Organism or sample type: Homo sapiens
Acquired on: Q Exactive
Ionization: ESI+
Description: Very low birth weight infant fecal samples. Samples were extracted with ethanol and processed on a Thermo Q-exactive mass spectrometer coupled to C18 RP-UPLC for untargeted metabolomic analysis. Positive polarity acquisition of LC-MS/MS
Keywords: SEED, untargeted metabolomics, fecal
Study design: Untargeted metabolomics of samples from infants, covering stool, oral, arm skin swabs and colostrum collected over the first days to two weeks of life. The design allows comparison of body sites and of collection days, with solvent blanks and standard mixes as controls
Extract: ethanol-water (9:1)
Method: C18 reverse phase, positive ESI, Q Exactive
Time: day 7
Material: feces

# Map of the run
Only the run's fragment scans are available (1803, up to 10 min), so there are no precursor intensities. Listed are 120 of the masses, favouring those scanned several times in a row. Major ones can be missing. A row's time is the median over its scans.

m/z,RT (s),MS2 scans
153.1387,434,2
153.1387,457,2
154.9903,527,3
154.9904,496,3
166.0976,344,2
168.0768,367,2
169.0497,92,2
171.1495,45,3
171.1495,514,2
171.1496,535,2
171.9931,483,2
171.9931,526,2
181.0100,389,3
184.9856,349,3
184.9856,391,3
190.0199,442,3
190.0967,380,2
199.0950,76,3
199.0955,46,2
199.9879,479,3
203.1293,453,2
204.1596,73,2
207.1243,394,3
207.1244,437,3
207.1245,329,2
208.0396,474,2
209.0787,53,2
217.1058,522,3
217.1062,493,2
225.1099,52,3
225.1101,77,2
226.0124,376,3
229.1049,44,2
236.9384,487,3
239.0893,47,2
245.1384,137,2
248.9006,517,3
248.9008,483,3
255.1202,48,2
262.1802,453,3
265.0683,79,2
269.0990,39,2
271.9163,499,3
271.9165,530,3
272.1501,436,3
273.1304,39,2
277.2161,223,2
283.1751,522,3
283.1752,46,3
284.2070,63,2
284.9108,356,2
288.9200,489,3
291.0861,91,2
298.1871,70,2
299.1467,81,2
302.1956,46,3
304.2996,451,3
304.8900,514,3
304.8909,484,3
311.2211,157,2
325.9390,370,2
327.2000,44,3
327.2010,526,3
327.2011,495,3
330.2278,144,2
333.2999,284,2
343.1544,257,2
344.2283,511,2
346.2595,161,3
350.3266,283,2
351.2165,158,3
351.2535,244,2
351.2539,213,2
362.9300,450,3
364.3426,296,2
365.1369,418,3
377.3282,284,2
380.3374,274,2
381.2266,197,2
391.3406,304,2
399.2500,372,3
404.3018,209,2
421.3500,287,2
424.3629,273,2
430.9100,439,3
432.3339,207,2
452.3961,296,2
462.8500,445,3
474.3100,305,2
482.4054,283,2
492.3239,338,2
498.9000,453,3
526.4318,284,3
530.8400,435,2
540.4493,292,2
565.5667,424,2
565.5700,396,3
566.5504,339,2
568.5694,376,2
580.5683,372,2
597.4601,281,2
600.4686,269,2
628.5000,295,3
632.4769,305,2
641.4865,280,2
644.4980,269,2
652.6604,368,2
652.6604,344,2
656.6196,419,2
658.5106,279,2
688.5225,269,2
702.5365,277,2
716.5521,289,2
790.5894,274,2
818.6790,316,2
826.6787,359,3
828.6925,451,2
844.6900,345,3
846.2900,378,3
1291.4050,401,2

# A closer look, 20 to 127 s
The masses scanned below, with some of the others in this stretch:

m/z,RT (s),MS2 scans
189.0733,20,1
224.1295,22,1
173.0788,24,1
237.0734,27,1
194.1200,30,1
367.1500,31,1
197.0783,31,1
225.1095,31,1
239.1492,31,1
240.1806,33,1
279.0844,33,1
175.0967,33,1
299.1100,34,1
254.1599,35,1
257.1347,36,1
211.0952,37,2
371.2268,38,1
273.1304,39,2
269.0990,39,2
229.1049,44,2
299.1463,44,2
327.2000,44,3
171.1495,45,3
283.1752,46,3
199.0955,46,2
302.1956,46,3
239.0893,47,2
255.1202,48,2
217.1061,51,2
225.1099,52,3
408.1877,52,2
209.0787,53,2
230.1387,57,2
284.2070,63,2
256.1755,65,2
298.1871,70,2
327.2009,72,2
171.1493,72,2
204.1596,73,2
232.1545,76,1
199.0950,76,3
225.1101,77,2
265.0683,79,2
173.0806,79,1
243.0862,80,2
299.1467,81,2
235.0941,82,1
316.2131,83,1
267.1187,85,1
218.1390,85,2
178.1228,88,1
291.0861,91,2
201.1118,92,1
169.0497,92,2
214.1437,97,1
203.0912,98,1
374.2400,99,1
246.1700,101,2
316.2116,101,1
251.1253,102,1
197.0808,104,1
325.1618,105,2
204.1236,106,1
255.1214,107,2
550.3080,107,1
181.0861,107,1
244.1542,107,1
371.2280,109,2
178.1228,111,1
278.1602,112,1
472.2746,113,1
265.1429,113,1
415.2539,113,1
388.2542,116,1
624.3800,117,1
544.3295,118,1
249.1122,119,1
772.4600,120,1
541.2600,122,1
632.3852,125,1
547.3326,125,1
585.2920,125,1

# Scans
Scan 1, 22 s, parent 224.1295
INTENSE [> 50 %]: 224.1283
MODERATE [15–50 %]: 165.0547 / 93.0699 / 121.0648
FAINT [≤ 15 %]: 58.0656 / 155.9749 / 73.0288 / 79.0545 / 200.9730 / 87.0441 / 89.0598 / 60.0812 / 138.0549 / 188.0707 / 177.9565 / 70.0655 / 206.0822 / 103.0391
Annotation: Ion formula C12H18NO3+; adduct and structure open.
Assigned peaks:
- m/z 224.1283 C12H18NO3+ (precursor)
- m/z 165.0547 C9H9O3+ (loss of C3H9N)
- m/z 138.0549 C7H8NO2+ (loss of C5H10O)
- m/z 121.0648 C8H9O+
- m/z 103.0391 C4H7O3+
- m/z 93.0699 C7H9+
- m/z 87.0441 C4H7O2+
- m/z 79.0545 C6H7+
- m/z 73.0288 C3H5O2+
- m/z 70.0655 C4H8N+
- m/z 60.0812 C3H10N+
- m/z 58.0656 C3H8N+

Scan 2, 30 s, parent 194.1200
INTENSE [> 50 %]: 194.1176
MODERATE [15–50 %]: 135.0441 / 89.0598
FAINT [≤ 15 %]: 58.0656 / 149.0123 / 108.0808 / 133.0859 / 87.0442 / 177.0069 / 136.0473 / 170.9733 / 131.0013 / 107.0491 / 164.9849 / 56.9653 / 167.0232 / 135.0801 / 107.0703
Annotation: Likely formula C11H15NO2 ([M+H]+, ion C11H16NO2+).
Assigned peaks:
- m/z 194.1176 C11H16NO2+ (precursor)
- m/z 135.0801 C9H11O+ (loss of C2H5NO)
- m/z 135.0441 C8H7O2+ (loss of C3H9N)
- m/z 108.0808 C7H10N+ (loss of C4H6O2)
- m/z 107.0491 C7H7O+ (loss of C4H9NO)
- m/z 87.0442 C4H7O2+
- m/z 58.0656 C3H8N+

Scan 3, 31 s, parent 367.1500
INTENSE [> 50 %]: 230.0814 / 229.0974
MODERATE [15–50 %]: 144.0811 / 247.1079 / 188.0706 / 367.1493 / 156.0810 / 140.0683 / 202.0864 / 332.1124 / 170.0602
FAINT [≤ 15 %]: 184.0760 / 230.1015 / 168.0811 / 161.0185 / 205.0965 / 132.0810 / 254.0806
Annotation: Likely 1-beta-D-Glucopyranosyl-L-tryptophan, NC(Cc1cn(C2OC(CO)C(O)C(O)C2O)c2ccccc12)C(=O)O or a close isomer (C17H22N2O7, [M+H]+).
Assigned peaks:
- m/z 367.1493 C17H23N2O7+ (precursor)
- m/z 332.1124 C17H18NO6+ (loss of H2O + NH3)
- m/z 254.0806 C15H12NO3+
- m/z 247.1079 C13H15N2O3+
- m/z 230.0814 C13H12NO3+
- m/z 229.0974 C13H13N2O2+
- m/z 205.0965 C11H13N2O2+
- m/z 202.0864 C12H12NO2+
- m/z 188.0706 C11H10NO2+
- m/z 184.0760 C12H10NO+
- m/z 170.0602 C11H8NO+
- m/z 168.0811 C12H10N+
- m/z 161.0185 C4H5N2O5+
- m/z 156.0810 C11H10N+
- m/z 144.0811 C10H10N+
- m/z 132.0810 C9H10N+

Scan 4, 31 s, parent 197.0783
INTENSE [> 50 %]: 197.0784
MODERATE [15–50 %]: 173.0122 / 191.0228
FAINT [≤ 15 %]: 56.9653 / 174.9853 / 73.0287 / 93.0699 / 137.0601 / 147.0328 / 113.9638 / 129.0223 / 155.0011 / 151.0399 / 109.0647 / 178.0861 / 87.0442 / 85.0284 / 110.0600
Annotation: Best ion formula, uncertain: C8H14NaO4+. This scan alone may not settle the call.

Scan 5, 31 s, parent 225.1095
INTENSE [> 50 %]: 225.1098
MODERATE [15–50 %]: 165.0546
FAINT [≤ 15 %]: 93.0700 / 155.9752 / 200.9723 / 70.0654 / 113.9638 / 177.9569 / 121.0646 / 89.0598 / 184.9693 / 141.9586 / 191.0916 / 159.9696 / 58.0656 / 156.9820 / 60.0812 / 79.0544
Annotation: Fragments with one fitting formula: 89.0598 C4H9O2+, 70.0654 C4H8N+, 60.0812 C3H10N+, 58.0656 C3H8N+.

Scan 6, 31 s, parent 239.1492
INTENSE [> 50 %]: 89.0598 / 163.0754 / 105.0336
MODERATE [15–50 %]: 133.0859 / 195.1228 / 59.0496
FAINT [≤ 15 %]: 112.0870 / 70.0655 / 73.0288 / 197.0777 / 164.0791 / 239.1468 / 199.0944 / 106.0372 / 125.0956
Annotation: Tentatively pentaethylene glycol, OCCOCCOCCOCCOCCO or a related isomer (C10H22O6, [M+H]+).
Chance of each structure for C10H22O6 [M+H]+:
- 26% pentaethylene glycol, OCCOCCOCCOCCOCCO
- 74% other
Assigned peaks:
- m/z 239.1468 C10H23O6+ (precursor)
- m/z 195.1228 C8H19O5+ (loss of C2H4O)
- m/z 133.0859 C6H13O3+
- m/z 125.0956 C8H13O+
- m/z 105.0336 C7H5O+
- m/z 89.0598 C4H9O2+
- m/z 73.0288 C3H5O2+
- m/z 59.0496 C3H7O+

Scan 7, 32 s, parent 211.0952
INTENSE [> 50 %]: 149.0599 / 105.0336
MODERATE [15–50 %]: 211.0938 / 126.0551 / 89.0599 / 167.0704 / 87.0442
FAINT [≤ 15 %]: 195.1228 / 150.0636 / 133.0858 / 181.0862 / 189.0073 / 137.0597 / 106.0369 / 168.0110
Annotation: Likely formula C11H14O4 ([M+H]+, ion C11H15O4+). This scan alone may not settle the call.
Chance of each structure for C11H14O4 [M+H]+:
- 35% 2-(2-Hydroxyethoxy)ethyl benzoate, O=C(OCCOCCO)c1ccccc1
- 65% other
Assigned peaks:
- m/z 181.0862 C10H13O3+ (loss of CH2O)
- m/z 167.0704 C9H11O3+ (loss of C2H4O)
- m/z 149.0599 C9H9O2+ (loss of C2H6O2)
- m/z 137.0597 C8H9O2+ (loss of C3H6O2)
- m/z 105.0336 C7H5O+
- m/z 89.0599 C4H9O2+
- m/z 87.0442 C4H7O2+

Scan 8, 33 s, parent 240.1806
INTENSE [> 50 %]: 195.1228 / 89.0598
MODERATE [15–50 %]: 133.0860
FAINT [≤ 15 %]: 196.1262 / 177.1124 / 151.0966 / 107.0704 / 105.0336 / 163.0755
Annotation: Likely 3,6,9,12-Tetraoxatetradecan-1-ol, CCOCCOCCOCCOCCO (C10H22O5, [M+NH4]+).
Chance of each structure for C10H22O5 [M+NH4]+:
- 73% 3,6,9,12-Tetraoxatetradecan-1-ol, CCOCCOCCOCCOCCO
- 27% other
Assigned peaks:
- m/z 195.1228 C8H19O5+ (loss of C2H7N)
- m/z 177.1124 C8H17O4+
- m/z 151.0966 C6H15O4+ (loss of C4H11NO)
- m/z 107.0704 C4H11O3+
- m/z 89.0598 C4H9O2+

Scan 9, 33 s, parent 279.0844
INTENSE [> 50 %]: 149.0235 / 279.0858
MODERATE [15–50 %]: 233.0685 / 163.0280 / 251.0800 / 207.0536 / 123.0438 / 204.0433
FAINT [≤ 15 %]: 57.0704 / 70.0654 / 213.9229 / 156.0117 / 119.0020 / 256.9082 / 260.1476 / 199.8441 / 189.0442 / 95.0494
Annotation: Best ion formula, uncertain: C12H16NaO6+.

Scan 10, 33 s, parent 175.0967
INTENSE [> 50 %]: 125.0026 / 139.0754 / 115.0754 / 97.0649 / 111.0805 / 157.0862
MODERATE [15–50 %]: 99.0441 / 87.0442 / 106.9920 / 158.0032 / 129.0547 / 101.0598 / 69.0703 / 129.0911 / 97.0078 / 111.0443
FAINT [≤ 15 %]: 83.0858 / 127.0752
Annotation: Likely formula C8H14O4 ([M+H]+, ion C8H15O4+).
Assigned peaks:
- m/z 157.0862 C8H13O3+ (loss of H2O)
- m/z 139.0754 C8H11O2+ (loss of 2 H2O)
- m/z 129.0911 C7H13O2+ (loss of CH2O2)
- m/z 129.0547 C6H9O3+ (loss of C2H6O)
- m/z 127.0752 C7H11O2+ (loss of CH4O2)
- m/z 115.0754 C6H11O2+ (loss of C2H4O2)
- m/z 111.0805 C7H11O+ (loss of CH2O2 + H2O)
- m/z 111.0443 C6H7O2+
- m/z 101.0598 C5H9O2+ (loss of C3H6O2)
- m/z 99.0441 C5H7O2+ (loss of C3H8O2)
- m/z 97.0649 C6H9O+ (loss of C2H6O3)
- m/z 87.0442 C4H7O2+ (loss of C4H8O2)
- m/z 83.0858 C6H11+ (loss of C2H4O4)
- m/z 69.0703 C5H9+

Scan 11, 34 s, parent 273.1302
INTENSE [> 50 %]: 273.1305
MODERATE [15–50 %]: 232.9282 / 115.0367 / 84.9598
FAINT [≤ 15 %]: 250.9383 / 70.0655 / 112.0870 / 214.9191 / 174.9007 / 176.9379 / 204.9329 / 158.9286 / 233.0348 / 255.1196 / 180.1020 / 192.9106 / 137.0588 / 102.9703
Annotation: Fragments with one fitting formula: 70.0655 C4H8N+.

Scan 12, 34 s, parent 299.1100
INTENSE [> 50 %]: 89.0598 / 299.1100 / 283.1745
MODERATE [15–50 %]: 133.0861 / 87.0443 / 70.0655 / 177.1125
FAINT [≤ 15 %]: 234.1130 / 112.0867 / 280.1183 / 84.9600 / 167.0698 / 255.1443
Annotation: Fragments with one fitting formula: 89.0598 C4H9O2+, 87.0443 C4H7O2+, 70.0655 C4H8N+.

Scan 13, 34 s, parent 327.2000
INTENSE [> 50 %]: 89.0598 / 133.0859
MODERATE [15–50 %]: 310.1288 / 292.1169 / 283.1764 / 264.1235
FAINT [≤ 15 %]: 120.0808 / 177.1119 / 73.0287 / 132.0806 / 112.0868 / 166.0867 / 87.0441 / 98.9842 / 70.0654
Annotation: Fragments with one fitting formula: 120.0808 C8H10N+, 89.0598 C4H9O2+, 87.0441 C4H7O2+, 73.0287 C3H5O2+.

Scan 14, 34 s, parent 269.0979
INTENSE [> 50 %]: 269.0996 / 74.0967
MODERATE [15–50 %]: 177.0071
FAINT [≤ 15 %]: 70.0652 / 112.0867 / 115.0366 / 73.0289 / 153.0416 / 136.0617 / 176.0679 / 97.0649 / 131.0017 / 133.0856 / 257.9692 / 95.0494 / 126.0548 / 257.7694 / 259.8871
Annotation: Fragments with one fitting formula: 73.0289 C3H5O2+.

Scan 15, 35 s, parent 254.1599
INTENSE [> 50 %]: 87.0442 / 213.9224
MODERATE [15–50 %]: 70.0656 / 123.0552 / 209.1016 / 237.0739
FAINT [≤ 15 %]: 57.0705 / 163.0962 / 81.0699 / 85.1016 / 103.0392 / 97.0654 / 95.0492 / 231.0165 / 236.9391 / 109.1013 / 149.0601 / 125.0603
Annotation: Best ion formula, uncertain: C10H24NO6+.
Assigned peaks:
- m/z 209.1016 C8H17O6+ (loss of C2H7N)
- m/z 163.0962 C7H15O4+ (loss of C3H9NO2)
- m/z 109.1013 C8H13+
- m/z 103.0392 C4H7O3+
- m/z 97.0654 C6H9O+
- m/z 95.0492 C6H7O+
- m/z 87.0442 C4H7O2+
- m/z 85.1016 C6H13+
- m/z 81.0699 C6H9+
- m/z 57.0705 C4H9+

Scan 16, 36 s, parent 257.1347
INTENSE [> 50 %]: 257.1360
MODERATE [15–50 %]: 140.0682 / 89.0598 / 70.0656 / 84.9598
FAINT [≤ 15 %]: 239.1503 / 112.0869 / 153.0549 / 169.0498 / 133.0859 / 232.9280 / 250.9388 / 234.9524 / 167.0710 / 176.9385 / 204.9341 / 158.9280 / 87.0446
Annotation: Fragments with one fitting formula: 89.0598 C4H9O2+, 87.0446 C4H7O2+.

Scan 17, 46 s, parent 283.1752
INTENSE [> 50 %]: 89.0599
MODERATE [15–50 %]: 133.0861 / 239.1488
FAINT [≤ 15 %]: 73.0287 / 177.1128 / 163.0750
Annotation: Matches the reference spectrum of Hexaethylene glycol. Formula C12H26O7, ion [M+H]+, structure OCCOCCOCCOCCOCCOCCO.
Assigned peaks:
- m/z 239.1488 C10H23O6+ (loss of C2H4O)
- m/z 177.1128 C8H17O4+
- m/z 133.0861 C6H13O3+
- m/z 89.0599 C4H9O2+

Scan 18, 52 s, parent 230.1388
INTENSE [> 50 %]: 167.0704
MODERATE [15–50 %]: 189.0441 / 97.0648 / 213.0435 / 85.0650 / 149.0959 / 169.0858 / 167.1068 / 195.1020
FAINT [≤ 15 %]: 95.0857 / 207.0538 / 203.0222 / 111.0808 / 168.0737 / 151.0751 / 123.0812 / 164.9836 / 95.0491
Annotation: Likely formula C11H16O4 ([M+NH4]+, ion C11H20NO4+).
Assigned peaks:
- m/z 195.1020 C11H15O3+ (loss of H2O + NH3)
- m/z 169.0858 C9H13O3+ (loss of C2H7NO)
- m/z 167.1068 C10H15O2+ (loss of CH5NO2)
- m/z 167.0704 C9H11O3+
- m/z 151.0751 C9H11O2+
- m/z 149.0959 C10H13O+
- m/z 123.0812 C8H11O+
- m/z 111.0808 C7H11O+
- m/z 97.0648 C6H9O+
- m/z 95.0857 C7H11+
- m/z 95.0491 C6H7O+
- m/z 85.0650 C5H9O+

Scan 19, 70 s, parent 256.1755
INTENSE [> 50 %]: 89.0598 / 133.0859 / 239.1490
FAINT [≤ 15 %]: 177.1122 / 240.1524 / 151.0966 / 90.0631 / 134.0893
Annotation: Best structure, with high confidence: pentaethylene glycol, OCCOCCOCCOCCOCCO (C10H22O6, [M+NH4]+). Class: Organooxygen compounds.
Chance of each structure for C10H22O6 [M+NH4]+:
- 91% pentaethylene glycol, OCCOCCOCCOCCOCCO
- 9% other
Assigned peaks:
- m/z 239.1490 C10H23O6+ (loss of NH3)
- m/z 177.1122 C8H17O4+
- m/z 151.0966 C6H15O4+
- m/z 133.0859 C6H13O3+
- m/z 89.0598 C4H9O2+

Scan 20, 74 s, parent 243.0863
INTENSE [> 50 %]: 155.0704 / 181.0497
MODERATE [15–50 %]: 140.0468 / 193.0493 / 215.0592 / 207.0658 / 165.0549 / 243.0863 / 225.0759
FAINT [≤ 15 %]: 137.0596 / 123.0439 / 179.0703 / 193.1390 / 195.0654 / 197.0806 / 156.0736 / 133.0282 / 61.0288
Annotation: Likely formula C11H14O6 ([M+H]+, ion C11H15O6+). Class: Organooxygen compounds.
Chance of each structure for C11H14O6 [M+H]+:
- 48% 2,3-dihydroxy-1-(4-hydroxy-3,5-dimethoxyphenyl)propan-1-one, COc1cc(C(=O)C(O)CO)cc(OC)c1O
- 4% methyl 2-hydroxy-2-(4-hydroxy-3,5-dimethoxyphenyl)acetate, COC(=O)C(O)c1cc(OC)c(O)c(OC)c1
- 48% other
Assigned peaks:
- m/z 243.0863 C11H15O6+ (precursor)
- m/z 225.0759 C11H13O5+ (loss of H2O)
- m/z 207.0658 C11H11O4+ (loss of 2 H2O)
- m/z 197.0806 C10H13O4+ (loss of CH2O2)
- m/z 195.0654 C10H11O4+ (loss of CH4O2)
- m/z 193.0493 C10H9O4+
- m/z 181.0497 C9H9O4+ (loss of C2H6O2)
- m/z 179.0703 C10H11O3+ (loss of CH2O2 + H2O)
- m/z 165.0549 C9H9O3+ (loss of C2H6O3)
- m/z 155.0704 C8H11O3+ (loss of C3H4O3)
- m/z 140.0468 C7H8O3+•
- m/z 137.0596 C8H9O2+
- m/z 133.0282 C8H5O2+
- m/z 123.0439 C7H7O2+
- m/z 61.0288 C2H5O2+

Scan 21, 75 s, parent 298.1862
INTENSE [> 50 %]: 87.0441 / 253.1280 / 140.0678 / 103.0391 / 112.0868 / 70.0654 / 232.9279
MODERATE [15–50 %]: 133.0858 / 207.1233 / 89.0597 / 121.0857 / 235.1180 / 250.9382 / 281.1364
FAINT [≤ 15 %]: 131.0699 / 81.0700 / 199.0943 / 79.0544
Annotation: Ion formula C12H28NO7+; adduct and structure open.
Assigned peaks:
- m/z 253.1280 C10H21O7+ (loss of C2H7N)
- m/z 235.1180 C10H19O6+
- m/z 207.1233 C9H19O5+ (loss of C3H9NO2)
- m/z 133.0858 C6H13O3+
- m/z 131.0699 C6H11O3+
- m/z 121.0857 C5H13O3+
- m/z 103.0391 C4H7O3+
- m/z 89.0597 C4H9O2+
- m/z 87.0441 C4H7O2+
- m/z 81.0700 C6H9+
- m/z 79.0544 C6H7+

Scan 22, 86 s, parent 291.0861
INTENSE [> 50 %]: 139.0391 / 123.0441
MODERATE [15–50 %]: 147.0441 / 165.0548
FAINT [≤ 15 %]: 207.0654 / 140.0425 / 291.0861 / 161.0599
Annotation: [M+H]+, C15H14O6, Oc1cc(O)c2c(c1)OC(c1ccc(O)c(O)c1)C(O)C2, epicatechin [level 2] Could also be 3`,4,4`,5,7-Pentahydroxyflavan (Oc1cc(O)c2c(c1)OC(c1ccc(O)c(O)c1)CC2O).
Assigned peaks:
- m/z 291.0861 C15H15O6+ (precursor)
- m/z 207.0654 C11H11O4+ (loss of C4H4O2)
- m/z 165.0548 C9H9O3+
- m/z 161.0599 C10H9O2+
- m/z 147.0441 C9H7O2+
- m/z 139.0391 C7H7O3+
- m/z 123.0441 C7H7O2+

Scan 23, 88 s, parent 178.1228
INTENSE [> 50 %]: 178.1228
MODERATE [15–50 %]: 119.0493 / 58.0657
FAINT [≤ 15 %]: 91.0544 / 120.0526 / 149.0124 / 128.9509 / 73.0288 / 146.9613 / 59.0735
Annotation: Ion formula C11H16NO+; adduct and structure open.
Chance of each structure for C11H16NO [M]+:
- 34% (3-formylphenyl)methyl-trimethylazanium, C[N+](C)(C)Cc1cccc(C=O)c1
- 27% (2-formylphenyl)methyl-trimethylazanium, C[N+](C)(C)Cc1ccccc1C=O
- 16% trimethyl(phenacyl)azanium, C[N+](C)(C)CC(=O)c1ccccc1
- 4% (4-formylphenyl)methyl-trimethylazanium, C[N+](C)(C)Cc1ccc(C=O)cc1
- 19% other
Assigned peaks:
- m/z 178.1228 C11H16NO+ (precursor)
- m/z 119.0493 C8H7O+ (loss of C3H9N)
- m/z 91.0544 C7H7+ (loss of C4H9NO)
- m/z 58.0657 C3H8N+

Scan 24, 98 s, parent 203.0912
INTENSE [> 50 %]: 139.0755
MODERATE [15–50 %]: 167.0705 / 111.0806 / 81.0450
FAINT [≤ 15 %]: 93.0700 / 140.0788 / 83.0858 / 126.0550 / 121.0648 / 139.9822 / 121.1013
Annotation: Likely formula C9H14O5 ([M+H]+, ion C9H15O5+).
Assigned peaks:
- m/z 167.0705 C9H11O3+ (loss of 2 H2O)
- m/z 139.0755 C8H11O2+ (loss of CH2O2 + H2O)
- m/z 121.0648 C8H9O+
- m/z 111.0806 C7H11O+ (loss of C2H4O4)
- m/z 93.0700 C7H9+
- m/z 83.0858 C6H11+

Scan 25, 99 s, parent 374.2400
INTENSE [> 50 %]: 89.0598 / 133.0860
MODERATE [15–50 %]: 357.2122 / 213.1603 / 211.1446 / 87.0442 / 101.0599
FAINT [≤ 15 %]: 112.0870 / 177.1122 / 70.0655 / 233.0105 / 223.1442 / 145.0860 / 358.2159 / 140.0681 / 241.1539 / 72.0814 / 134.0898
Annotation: Likely formula C15H32O9 ([M+NH4]+, ion C15H36NO9+).
Chance of each structure for C15H32O9 [M+NH4]+:
- 10% 1,3-bis[2-[2-(2-hydroxyethoxy)ethoxy]ethoxy]propan-2-ol, OCCOCCOCCOCC(O)COCCOCCOCCO
- 5% OCCOCCOCCOCCOCC(O)COCCOCCO (in silico)
- 85% other
Assigned peaks:
- m/z 357.2122 C15H33O9+ (loss of NH3)
- m/z 177.1122 C8H17O4+
- m/z 145.0860 C7H13O3+
- m/z 133.0860 C6H13O3+
- m/z 101.0599 C5H9O2+
- m/z 89.0598 C4H9O2+
- m/z 87.0442 C4H7O2+

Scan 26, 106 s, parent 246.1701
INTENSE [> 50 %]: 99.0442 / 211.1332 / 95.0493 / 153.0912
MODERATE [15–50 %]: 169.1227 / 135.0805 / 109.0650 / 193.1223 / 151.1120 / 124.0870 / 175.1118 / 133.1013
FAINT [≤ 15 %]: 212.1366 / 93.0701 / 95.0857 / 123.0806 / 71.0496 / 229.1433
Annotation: Likely formula C12H20O4 ([M+NH4]+, ion C12H24NO4+).
Assigned peaks:
- m/z 229.1433 C12H21O4+ (loss of NH3)
- m/z 211.1332 C12H19O3+ (loss of H2O + NH3)
- m/z 193.1223 C12H17O2+ (loss of 2 H2O + NH3)
- m/z 175.1118 C12H15O+
- m/z 169.1227 C10H17O2+ (loss of C2H7NO2)
- m/z 153.0912 C9H13O2+
- m/z 151.1120 C10H15O+
- m/z 135.0805 C9H11O+
- m/z 133.1013 C10H13+
- m/z 123.0806 C8H11O+
- m/z 109.0650 C7H9O+
- m/z 99.0442 C5H7O2+
- m/z 95.0857 C7H11+
- m/z 95.0493 C6H7O+
- m/z 93.0701 C7H9+
- m/z 71.0496 C4H7O+

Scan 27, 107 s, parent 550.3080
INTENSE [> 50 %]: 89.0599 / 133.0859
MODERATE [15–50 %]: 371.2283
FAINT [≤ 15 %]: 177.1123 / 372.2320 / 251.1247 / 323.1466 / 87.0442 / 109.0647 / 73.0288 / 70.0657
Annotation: Likely formula C22H44O14 ([M+NH4]+, ion C22H48NO14+). Class: Organooxygen compounds.
Chance of each structure for C22H44O14 [M+NH4]+:
- 20% OCCOCCOCCOCCOCCOCCOCCOCCOC1OC(CO)C(O)C(O)C1O (in silico)
- 80% other
Assigned peaks:
- m/z 371.2283 C16H35O9+
- m/z 177.1123 C8H17O4+
- m/z 133.0859 C6H13O3+
- m/z 109.0647 C7H9O+
- m/z 89.0599 C4H9O2+
- m/z 87.0442 C4H7O2+
- m/z 73.0288 C3H5O2+

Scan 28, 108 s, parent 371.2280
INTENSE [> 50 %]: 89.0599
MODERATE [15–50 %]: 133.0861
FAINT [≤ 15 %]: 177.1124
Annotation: Best structure, with high confidence: Octaethylene glycol, OCCOCCOCCOCCOCCOCCOCCOCCO (C16H34O9, [M+H]+). Class: Organooxygen compounds.
Chance of each structure for C16H34O9 [M+H]+:
- 92% Octaethylene glycol, OCCOCCOCCOCCOCCOCCOCCOCCO
- 8% other
Assigned peaks:
- m/z 177.1124 C8H17O4+
- m/z 133.0861 C6H13O3+
- m/z 89.0599 C4H9O2+

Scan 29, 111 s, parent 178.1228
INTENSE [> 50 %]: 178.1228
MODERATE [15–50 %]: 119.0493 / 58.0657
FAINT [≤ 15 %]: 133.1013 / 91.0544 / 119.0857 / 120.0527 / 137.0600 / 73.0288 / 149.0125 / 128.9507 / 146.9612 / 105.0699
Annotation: Ion formula C11H16NO+; adduct and structure open.
Chance of each structure for C11H16NO [M]+:
- 8% (3-formylphenyl)methyl-trimethylazanium, C[N+](C)(C)Cc1cccc(C=O)c1
- 5% (2-formylphenyl)methyl-trimethylazanium, C[N+](C)(C)Cc1ccccc1C=O
- 87% other
Assigned peaks:
- m/z 178.1228 C11H16NO+ (precursor)
- m/z 133.1013 C10H13+ (loss of CH3NO)
- m/z 119.0857 C9H11+ (loss of C2H5NO)
- m/z 119.0493 C8H7O+ (loss of C3H9N)
- m/z 105.0699 C8H9+ (loss of C3H7NO)
- m/z 91.0544 C7H7+ (loss of C4H9NO)
- m/z 58.0657 C3H8N+

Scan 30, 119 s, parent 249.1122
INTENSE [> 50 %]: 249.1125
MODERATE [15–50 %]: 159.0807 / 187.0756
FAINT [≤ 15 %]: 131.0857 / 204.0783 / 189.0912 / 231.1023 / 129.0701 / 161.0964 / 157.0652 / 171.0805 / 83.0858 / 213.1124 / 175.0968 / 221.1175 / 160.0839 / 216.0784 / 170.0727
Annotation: Ion formula C14H17O4+; adduct and structure open. Possibly formed in the source.
Assigned peaks:
- m/z 249.1125 C14H17O4+ (precursor)
- m/z 231.1023 C14H15O3+ (loss of H2O)
- m/z 221.1175 C13H17O3+ (loss of CO)
- m/z 216.0784 C13H12O3+•
- m/z 204.0783 C12H12O3+•
- m/z 189.0912 C12H13O2+ (loss of C2H4O2)
- m/z 187.0756 C12H11O2+ (loss of C2H6O2)
- m/z 171.0805 C12H11O+ (loss of C2H6O3)
- m/z 170.0727 C12H10O+•
- m/z 161.0964 C11H13O+ (loss of C3H4O3)
- m/z 159.0807 C11H11O+ (loss of C3H6O3)
- m/z 157.0652 C11H9O+ (loss of C3H8O3)
- m/z 131.0857 C10H11+
- m/z 129.0701 C10H9+
- m/z 83.0858 C6H11+

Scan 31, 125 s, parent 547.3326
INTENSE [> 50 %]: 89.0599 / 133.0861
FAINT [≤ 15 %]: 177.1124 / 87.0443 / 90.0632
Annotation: Likely dodecaethylene glycol, OCCOCCOCCOCCOCCOCCOCCOCCOCCOCCOCCOCCO (C24H50O13, [M+H]+). Class: Organooxygen compounds.
Chance of each structure for C24H50O13 [M+H]+:
- 84% dodecaethylene glycol, OCCOCCOCCOCCOCCOCCOCCOCCOCCOCCOCCOCCO
- 16% other
Assigned peaks:
- m/z 177.1124 C8H17O4+
- m/z 133.0861 C6H13O3+
- m/z 89.0599 C4H9O2+
- m/z 87.0443 C4H7O2+

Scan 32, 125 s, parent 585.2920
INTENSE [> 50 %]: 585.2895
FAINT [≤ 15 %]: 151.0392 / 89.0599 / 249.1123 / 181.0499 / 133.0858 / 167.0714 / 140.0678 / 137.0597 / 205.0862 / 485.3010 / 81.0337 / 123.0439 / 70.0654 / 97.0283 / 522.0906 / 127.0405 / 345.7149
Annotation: Elutes with scan 31, and the two masses fit one molecule, C24H50O13, as [M+H]+ there and [M+K]+ here. Without that clue: Fragments with one fitting formula: 89.0599 C4H9O2+, 70.0654 C4H8N+.

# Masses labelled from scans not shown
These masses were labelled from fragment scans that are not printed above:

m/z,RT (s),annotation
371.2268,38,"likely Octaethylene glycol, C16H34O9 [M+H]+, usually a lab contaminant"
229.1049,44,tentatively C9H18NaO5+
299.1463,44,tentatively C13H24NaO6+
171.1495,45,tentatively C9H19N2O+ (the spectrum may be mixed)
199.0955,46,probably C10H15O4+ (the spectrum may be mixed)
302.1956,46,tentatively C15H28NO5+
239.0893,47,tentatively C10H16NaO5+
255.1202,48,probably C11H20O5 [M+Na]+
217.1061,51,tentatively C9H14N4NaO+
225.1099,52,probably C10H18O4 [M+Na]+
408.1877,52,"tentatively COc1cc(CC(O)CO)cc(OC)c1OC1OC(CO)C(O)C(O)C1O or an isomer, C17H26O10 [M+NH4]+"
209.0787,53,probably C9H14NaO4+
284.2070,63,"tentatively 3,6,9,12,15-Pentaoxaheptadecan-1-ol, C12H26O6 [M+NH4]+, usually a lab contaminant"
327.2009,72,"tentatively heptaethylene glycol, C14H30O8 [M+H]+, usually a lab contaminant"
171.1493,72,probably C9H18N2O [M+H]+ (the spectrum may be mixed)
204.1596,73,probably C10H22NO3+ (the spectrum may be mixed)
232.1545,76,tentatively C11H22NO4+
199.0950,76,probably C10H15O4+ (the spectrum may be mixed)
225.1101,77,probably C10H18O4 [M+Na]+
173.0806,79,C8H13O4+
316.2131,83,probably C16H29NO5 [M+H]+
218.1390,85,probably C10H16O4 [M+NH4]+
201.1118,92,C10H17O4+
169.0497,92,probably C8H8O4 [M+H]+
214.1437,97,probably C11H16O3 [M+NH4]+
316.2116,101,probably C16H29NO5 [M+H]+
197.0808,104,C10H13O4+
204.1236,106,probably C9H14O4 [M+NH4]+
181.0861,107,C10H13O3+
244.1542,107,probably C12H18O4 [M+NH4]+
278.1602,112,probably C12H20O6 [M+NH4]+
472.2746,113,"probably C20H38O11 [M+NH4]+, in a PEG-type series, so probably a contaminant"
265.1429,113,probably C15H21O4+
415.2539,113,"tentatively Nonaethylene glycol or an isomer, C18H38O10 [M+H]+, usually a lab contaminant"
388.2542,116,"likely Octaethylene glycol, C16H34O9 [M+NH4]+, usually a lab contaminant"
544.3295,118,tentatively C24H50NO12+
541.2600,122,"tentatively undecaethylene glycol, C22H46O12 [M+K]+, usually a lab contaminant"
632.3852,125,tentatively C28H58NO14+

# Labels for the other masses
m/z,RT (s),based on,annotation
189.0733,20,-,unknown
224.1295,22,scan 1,C12H18NO3+
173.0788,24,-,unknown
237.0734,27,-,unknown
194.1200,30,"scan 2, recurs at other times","probably C11H15NO2 [M+H]+ (perhaps background, or a peak's tail)"
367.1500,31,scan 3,"likely 1-beta-D-Glucopyranosyl-L-tryptophan or an isomer, C17H22N2O7 [M+H]+"
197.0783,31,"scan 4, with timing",probably [M+Na]+ of the molecule that gives 175.0967 (C8H14O4)
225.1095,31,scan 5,unknown
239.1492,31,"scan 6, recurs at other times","tentatively pentaethylene glycol or an isomer, C10H22O6 [M+H]+, usually a lab contaminant (perhaps background, or a peak's tail)"
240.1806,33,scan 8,"likely 3,6,9,12-Tetraoxatetradecan-1-ol, C10H22O5 [M+NH4]+, usually a lab contaminant"
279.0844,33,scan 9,tentatively C12H16NaO6+
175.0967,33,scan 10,probably C8H14O4 [M+H]+
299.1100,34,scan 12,unknown
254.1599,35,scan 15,tentatively C10H24NO6+
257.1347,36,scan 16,unknown
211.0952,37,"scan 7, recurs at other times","probably C11H14O4 [M+H]+ (perhaps background, or a peak's tail)"
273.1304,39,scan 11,unknown
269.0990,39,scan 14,unknown
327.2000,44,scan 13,unknown
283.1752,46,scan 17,"putatively Hexaethylene glycol, C12H26O7 [M+H]+, usually a lab contaminant"
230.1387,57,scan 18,probably C11H16O4 [M+NH4]+
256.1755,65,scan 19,"pentaethylene glycol, C10H22O6 [M+NH4]+, usually a lab contaminant"
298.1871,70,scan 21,C12H28NO7+
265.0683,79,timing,probably [M+Na]+ of the molecule that gives 243.0862 (C11H14O6)
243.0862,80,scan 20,probably C11H14O6 [M+H]+
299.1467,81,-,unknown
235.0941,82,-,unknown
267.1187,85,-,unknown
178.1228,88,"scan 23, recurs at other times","C11H16NO+ (perhaps background, or a peak's tail)"
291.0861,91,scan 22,"putatively epicatechin or an isomer, C15H14O6 [M+H]+"
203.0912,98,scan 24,probably C9H14O5 [M+H]+
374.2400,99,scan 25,probably C15H32O9 [M+NH4]+
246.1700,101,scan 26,probably C12H20O4 [M+NH4]+
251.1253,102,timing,probably [M+Na]+ of the molecule that gives 246.1700 (C12H20O4)
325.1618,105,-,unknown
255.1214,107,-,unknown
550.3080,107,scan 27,probably C22H44O14 [M+NH4]+
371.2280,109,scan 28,"Octaethylene glycol, C16H34O9 [M+H]+, usually a lab contaminant"
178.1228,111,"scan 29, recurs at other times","C11H16NO+ (perhaps background, or a peak's tail)"
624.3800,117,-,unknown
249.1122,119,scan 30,C14H17O4+
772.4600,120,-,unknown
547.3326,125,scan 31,"likely dodecaethylene glycol, C24H50O13 [M+H]+, usually a lab contaminant"
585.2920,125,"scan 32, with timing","probably [M+K]+ of the molecule that gives 547.3326 (likely dodecaethylene glycol), usually a lab contaminant"

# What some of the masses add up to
- At 33 s, 2 masses probably come from one molecule, C8H14O4: 175.0967 [M+H]+ and 197.0783 [M+Na]+.
- At 80 s, 2 masses probably come from one molecule, C11H14O6: 243.0862 [M+H]+ and 265.0683 [M+Na]+.
- At 101 s, 2 masses probably come from one molecule, C12H20O4: 246.1700 [M+NH4]+ and 251.1253 [M+Na]+.
- At 125 s, 2 masses probably come from one molecule, likely dodecaethylene glycol (C24H50O13), usually a lab contaminant: 547.3326 [M+H]+ and 585.2920 [M+K]+.